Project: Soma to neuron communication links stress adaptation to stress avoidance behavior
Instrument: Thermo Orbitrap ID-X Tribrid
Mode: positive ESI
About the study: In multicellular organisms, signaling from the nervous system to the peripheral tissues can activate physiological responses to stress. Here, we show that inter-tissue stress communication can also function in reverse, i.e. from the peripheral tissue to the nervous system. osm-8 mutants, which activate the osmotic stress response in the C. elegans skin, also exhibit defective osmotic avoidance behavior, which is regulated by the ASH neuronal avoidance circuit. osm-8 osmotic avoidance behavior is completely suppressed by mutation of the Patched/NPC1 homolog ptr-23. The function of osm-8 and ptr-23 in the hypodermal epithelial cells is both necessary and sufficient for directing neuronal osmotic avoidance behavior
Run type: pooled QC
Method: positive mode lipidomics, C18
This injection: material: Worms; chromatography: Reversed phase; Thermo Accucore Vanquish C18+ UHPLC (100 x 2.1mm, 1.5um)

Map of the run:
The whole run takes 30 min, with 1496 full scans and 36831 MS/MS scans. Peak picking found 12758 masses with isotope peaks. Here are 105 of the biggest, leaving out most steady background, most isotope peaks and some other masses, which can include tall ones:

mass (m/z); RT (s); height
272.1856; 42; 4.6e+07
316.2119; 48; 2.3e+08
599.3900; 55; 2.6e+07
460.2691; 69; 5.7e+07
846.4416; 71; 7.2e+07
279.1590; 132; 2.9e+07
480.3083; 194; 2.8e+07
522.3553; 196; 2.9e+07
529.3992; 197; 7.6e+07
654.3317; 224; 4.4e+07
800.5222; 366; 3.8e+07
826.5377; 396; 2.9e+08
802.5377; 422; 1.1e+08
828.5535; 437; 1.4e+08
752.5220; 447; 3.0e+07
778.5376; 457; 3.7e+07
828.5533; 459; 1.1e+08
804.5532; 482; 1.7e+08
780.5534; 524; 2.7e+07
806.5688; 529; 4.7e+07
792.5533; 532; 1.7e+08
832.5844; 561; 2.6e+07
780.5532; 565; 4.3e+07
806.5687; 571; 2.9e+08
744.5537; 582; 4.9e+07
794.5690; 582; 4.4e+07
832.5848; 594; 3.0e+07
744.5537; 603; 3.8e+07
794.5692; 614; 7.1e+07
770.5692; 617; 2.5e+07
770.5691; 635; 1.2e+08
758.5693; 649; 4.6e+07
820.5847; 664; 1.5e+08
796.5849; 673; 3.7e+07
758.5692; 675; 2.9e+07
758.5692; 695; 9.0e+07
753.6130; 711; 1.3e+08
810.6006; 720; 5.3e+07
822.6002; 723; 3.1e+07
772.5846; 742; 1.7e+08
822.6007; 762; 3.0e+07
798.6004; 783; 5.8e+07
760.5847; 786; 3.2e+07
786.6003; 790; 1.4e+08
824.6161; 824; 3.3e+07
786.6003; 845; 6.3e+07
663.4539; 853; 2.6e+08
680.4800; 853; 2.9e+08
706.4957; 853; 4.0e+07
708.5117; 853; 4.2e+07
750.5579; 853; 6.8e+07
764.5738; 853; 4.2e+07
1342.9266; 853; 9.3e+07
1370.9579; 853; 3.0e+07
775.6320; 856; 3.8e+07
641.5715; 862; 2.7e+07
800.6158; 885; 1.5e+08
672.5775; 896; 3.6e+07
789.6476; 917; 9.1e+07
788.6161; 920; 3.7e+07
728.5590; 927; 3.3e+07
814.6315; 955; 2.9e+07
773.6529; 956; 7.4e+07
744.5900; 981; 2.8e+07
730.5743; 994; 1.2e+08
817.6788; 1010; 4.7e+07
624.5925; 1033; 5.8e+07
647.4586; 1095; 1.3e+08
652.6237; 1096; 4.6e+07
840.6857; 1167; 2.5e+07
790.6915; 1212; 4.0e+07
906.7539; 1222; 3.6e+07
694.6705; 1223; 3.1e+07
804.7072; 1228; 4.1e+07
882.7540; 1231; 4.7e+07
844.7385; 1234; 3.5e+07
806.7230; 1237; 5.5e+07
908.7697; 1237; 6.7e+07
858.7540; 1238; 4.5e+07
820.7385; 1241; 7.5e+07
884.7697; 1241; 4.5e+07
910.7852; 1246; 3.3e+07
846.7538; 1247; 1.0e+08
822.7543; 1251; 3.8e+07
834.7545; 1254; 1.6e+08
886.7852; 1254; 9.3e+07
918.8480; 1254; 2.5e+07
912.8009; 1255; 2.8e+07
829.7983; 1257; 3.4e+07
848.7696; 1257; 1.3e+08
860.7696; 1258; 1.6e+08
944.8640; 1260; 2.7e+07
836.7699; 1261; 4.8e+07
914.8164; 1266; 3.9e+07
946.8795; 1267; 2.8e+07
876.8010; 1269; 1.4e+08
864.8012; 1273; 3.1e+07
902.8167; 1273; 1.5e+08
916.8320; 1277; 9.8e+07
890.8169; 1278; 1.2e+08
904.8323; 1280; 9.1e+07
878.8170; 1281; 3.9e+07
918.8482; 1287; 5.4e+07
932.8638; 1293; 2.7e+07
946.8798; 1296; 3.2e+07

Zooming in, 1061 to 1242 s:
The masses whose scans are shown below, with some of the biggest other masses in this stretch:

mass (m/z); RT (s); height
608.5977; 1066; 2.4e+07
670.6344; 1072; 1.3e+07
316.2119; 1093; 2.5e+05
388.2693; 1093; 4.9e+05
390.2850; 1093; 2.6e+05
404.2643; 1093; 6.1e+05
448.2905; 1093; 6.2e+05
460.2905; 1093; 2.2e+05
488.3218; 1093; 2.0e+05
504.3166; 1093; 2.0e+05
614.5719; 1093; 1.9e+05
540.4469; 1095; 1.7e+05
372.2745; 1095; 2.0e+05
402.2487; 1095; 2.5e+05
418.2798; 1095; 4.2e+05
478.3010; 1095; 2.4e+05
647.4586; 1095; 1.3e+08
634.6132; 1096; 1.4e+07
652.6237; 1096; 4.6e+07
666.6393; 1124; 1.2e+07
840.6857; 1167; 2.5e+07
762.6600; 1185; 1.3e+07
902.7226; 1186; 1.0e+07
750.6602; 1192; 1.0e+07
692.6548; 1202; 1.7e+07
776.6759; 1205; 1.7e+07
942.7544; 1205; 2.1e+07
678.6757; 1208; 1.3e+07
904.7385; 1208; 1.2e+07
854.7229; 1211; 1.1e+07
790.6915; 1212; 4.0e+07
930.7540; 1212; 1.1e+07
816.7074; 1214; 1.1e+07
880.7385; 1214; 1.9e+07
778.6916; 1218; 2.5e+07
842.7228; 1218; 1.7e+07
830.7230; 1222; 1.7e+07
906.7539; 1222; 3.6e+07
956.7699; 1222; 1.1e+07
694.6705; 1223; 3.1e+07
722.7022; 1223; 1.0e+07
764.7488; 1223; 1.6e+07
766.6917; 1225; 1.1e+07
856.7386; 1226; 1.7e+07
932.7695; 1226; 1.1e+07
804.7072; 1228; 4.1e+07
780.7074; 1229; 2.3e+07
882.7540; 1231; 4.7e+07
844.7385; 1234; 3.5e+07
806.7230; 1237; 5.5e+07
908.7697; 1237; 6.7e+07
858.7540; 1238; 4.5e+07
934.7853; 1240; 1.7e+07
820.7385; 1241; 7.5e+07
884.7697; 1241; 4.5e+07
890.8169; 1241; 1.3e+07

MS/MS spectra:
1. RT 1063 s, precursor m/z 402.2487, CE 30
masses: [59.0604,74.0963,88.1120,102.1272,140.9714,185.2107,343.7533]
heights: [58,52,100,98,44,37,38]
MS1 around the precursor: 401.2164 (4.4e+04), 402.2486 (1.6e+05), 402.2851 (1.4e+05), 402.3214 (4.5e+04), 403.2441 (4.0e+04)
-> Ion formula probably C20H36NO7+. Another ion of the same compound would help confirm this. The spectrum may be mixed.
Peak assignments: 102.1272 = C6H16N+; 88.1120 = C5H14N+; 74.0963 = C4H12N+

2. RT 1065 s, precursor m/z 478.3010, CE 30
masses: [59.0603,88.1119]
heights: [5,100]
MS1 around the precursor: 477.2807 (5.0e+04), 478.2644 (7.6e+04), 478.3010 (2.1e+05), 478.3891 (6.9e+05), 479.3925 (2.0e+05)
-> Small ions: 88.1119 C5H14N+, 59.0603 C2H7N2+. The spectrum may be mixed.

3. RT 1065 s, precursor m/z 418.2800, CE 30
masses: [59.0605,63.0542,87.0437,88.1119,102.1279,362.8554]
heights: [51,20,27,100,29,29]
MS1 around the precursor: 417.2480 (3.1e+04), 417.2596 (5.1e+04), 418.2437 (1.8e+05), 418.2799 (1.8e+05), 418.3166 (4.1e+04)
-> Small ions: 102.1279 C6H16N+, 88.1119 C5H14N+, 87.0437 C4H7O2+, 59.0605 C2H7N2+. The spectrum may be mixed.

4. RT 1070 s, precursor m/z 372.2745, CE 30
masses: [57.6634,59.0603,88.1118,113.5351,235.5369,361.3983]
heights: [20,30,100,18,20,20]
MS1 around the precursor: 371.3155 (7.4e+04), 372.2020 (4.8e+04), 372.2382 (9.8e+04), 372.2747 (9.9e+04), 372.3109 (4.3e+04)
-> Ion formula probably C20H38NO5+. This scan alone may not settle the call. Some main peaks are unassigned, so the spectrum may be mixed. The spectrum may be mixed.

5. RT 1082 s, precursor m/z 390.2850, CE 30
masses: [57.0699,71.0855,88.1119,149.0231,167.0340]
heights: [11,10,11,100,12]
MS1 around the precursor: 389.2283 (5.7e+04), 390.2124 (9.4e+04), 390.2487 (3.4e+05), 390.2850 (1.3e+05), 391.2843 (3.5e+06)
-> Ion formula probably C20H40NO6+. Another ion of the same compound would help confirm this. The spectrum may be mixed.
Peak assignments: 167.0340 = C8H7O4+; 149.0231 = C8H5O3+; 88.1119 = C5H14N+; 71.0855 = C5H11+; 57.0699 = C4H9+

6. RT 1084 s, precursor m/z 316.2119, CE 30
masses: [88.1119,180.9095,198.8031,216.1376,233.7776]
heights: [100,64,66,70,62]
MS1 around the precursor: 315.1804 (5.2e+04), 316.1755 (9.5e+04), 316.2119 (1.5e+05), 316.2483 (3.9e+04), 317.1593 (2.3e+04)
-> Ion formula probably C16H30NO5+. Some main peaks are unassigned, so the spectrum may be mixed. The spectrum may be mixed.

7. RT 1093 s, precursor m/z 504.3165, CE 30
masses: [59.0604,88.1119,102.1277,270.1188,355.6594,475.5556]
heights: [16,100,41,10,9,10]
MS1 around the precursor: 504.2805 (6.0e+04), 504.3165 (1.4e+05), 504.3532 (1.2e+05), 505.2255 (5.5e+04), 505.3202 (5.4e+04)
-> Small ions: 102.1277 C6H16N+, 88.1119 C5H14N+, 59.0604 C2H7N2+. The spectrum may be mixed.

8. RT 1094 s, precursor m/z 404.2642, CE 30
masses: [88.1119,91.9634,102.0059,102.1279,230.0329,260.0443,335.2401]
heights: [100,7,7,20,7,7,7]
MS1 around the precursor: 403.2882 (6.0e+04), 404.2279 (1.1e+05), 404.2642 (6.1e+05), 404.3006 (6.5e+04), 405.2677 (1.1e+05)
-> Ion formula probably C20H38NO7+. This scan alone may not settle the call.
Peak assignments: 102.1279 = C6H16N+; 88.1119 = C5H14N+

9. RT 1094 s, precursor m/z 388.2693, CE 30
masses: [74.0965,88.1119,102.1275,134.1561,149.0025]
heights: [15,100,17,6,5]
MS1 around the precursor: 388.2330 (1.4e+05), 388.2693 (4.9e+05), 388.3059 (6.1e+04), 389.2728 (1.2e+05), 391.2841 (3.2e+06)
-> Ion formula probably C20H38NO6+. This scan alone may not settle the call.
Peak assignments: 102.1275 = C6H16N+; 88.1119 = C5H14N+; 74.0965 = C4H12N+

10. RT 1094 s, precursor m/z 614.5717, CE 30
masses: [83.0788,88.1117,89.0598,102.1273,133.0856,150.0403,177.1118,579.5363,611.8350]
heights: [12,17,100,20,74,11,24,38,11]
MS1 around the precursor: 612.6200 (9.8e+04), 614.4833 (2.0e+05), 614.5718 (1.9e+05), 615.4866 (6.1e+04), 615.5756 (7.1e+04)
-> The ion is C37H76NO5+. Likely class: Glycerolipids.
Peak assignments: 150.0403 = C4H8NO5+

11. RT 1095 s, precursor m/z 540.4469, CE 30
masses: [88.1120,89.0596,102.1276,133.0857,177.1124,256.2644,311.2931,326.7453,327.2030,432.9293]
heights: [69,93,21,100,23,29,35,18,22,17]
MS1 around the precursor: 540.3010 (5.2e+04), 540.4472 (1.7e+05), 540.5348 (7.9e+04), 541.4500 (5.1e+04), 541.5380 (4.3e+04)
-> The ion is C28H62NO8+. Likely class: Organooxygen compounds.

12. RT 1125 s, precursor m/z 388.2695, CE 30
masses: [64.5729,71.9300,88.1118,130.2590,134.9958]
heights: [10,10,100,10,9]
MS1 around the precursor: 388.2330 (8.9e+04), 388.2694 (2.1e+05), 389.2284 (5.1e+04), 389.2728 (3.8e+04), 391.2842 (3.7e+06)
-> Ion formula probably C20H38NO6+. This scan alone may not settle the call.
Peak assignments: 88.1118 = C5H14N+

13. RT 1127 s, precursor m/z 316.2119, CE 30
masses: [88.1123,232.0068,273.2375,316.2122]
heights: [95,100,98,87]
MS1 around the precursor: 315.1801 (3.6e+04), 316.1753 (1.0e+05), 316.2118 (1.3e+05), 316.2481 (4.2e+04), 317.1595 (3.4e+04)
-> Ion formula probably C16H30NO5+. This scan alone may not settle the call. Some main peaks are unassigned, so the spectrum may be mixed. The spectrum may be mixed.

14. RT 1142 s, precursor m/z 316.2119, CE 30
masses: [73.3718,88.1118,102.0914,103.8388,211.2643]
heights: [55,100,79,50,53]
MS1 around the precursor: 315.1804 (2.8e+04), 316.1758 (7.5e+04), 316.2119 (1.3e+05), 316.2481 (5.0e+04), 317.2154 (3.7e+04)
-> Ion formula probably C16H30NO5+.
Peak assignments: 102.0914 = C5H12NO+; 88.1118 = C5H14N+

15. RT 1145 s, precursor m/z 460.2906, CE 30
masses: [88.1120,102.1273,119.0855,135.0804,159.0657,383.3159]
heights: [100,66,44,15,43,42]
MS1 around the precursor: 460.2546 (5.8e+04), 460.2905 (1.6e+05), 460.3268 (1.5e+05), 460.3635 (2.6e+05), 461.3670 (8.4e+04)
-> Ranked ion formulas (unconfirmed): C23H42NO8+ 0.73. Under C23H42NO8+: fragment formulas: 159.0657 C7H11O4+, 135.0804 C9H11O+, 119.0855 C9H11+. The spectrum may be mixed.

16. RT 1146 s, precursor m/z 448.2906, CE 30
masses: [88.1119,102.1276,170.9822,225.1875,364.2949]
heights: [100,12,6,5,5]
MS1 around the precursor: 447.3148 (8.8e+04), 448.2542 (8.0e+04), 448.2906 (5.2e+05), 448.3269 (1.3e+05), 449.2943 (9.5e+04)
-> Small ions: 102.1276 C6H16N+, 88.1119 C5H14N+. Ranked ion formulas (unconfirmed): C22H42NO8+ 0.51.

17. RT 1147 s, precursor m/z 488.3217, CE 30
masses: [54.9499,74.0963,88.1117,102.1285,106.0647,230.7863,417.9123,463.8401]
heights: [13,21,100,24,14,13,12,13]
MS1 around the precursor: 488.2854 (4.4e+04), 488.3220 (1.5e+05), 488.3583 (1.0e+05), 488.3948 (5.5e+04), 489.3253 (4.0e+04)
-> Small ions: 106.0647 C7H8N+, 88.1117 C5H14N+, 74.0963 C4H12N+. Ranked ion formulas (unconfirmed): C25H46NO8+ 0.68. The spectrum may be mixed.

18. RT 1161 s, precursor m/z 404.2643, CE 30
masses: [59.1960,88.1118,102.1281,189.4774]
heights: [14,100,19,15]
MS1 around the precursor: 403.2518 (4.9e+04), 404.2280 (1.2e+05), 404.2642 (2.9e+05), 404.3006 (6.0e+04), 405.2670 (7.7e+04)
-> Ion formula probably C20H38NO7+. This scan alone may not settle the call.
Peak assignments: 102.1281 = C6H16N+; 88.1118 = C5H14N+

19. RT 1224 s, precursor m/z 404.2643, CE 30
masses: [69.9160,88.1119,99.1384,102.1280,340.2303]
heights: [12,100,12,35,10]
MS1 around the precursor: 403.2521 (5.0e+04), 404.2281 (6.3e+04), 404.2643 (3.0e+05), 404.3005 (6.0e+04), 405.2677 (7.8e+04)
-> Ion formula probably C20H38NO7+. This scan alone may not settle the call.
Peak assignments: 102.1280 = C6H16N+; 88.1119 = C5H14N+

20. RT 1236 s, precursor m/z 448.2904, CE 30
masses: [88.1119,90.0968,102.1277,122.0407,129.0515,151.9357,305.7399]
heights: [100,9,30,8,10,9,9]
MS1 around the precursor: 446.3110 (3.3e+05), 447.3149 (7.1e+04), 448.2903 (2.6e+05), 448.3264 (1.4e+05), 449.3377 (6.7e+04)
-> Small ions: 102.1277 C6H16N+, 88.1119 C5H14N+. Ranked ion formulas (unconfirmed): C22H42NO8+ 0.28.

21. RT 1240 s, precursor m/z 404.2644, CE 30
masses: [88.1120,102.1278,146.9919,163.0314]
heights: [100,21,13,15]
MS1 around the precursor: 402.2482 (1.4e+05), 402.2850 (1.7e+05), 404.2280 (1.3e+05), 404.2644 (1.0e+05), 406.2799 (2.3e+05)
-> Ion formula probably C20H38NO7+. This scan alone may not settle the call. The spectrum may be mixed.
Peak assignments: 146.9919 = C4H3O6+; 102.1278 = C6H16N+; 88.1120 = C5H14N+

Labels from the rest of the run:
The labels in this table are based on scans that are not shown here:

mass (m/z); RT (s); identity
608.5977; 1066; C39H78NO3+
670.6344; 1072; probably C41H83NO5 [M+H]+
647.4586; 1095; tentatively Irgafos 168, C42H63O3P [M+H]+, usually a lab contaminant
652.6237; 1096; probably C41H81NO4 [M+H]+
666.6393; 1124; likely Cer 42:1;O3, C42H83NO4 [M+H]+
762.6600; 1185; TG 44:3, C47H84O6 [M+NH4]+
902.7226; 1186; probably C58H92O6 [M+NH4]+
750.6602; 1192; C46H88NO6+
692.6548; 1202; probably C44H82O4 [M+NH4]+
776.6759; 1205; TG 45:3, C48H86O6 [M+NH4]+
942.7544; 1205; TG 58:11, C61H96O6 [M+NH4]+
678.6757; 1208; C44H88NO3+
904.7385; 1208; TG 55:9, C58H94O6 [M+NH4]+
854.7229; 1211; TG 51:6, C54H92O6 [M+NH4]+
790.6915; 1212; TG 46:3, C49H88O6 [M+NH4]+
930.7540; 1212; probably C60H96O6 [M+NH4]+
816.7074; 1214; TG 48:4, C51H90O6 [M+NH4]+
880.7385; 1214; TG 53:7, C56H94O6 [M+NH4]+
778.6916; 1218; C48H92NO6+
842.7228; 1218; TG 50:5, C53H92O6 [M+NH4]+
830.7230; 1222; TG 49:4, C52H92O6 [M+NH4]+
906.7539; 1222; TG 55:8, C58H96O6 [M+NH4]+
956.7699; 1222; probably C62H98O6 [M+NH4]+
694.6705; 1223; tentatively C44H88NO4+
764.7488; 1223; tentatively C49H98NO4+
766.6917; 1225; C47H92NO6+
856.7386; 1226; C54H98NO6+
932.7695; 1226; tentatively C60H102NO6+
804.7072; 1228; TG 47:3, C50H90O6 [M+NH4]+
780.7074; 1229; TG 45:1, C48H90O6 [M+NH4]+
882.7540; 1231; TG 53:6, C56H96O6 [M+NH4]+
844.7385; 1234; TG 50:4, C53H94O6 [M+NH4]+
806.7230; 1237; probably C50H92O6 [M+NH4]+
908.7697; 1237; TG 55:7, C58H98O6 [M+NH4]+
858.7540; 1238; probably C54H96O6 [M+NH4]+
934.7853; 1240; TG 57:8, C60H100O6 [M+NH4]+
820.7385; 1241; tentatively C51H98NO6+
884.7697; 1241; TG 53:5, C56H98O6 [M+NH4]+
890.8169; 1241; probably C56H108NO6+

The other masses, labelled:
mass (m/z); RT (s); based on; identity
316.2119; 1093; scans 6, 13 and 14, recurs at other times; tentatively C16H30NO5+ (the spectrum may be mixed) (perhaps background, or a peak's tail)
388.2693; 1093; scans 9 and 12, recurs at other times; tentatively C20H38NO6+ (perhaps background, or a peak's tail)
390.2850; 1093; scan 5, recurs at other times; tentatively C20H40NO6+ (the spectrum may be mixed) (perhaps background, or a peak's tail)
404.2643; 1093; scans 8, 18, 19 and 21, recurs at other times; tentatively C20H38NO7+ (perhaps background, or a peak's tail)
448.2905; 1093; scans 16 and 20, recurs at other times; unknown (perhaps background, or a peak's tail)
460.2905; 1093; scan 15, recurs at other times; unknown (perhaps background, or a peak's tail)
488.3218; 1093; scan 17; unknown
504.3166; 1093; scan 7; unknown
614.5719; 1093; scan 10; C37H76NO5+
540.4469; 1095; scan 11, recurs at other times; C28H62NO8+ (perhaps background, or a peak's tail)
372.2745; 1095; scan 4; tentatively C20H38NO5+ (the spectrum may be mixed)
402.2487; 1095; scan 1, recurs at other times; tentatively C20H36NO7+ (the spectrum may be mixed) (perhaps background, or a peak's tail)
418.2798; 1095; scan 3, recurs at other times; unknown (perhaps background, or a peak's tail)
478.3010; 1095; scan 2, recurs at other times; unknown (perhaps background, or a peak's tail)
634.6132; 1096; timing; probably [M+H-H2O]+ of the molecule that gives 652.6237 (C41H81NO4)
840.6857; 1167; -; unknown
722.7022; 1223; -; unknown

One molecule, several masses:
- At 1096 s, 2 masses probably come from one molecule, C41H81NO4: 652.6237 [M+H]+ and 634.6132 [M+H-H2O]+.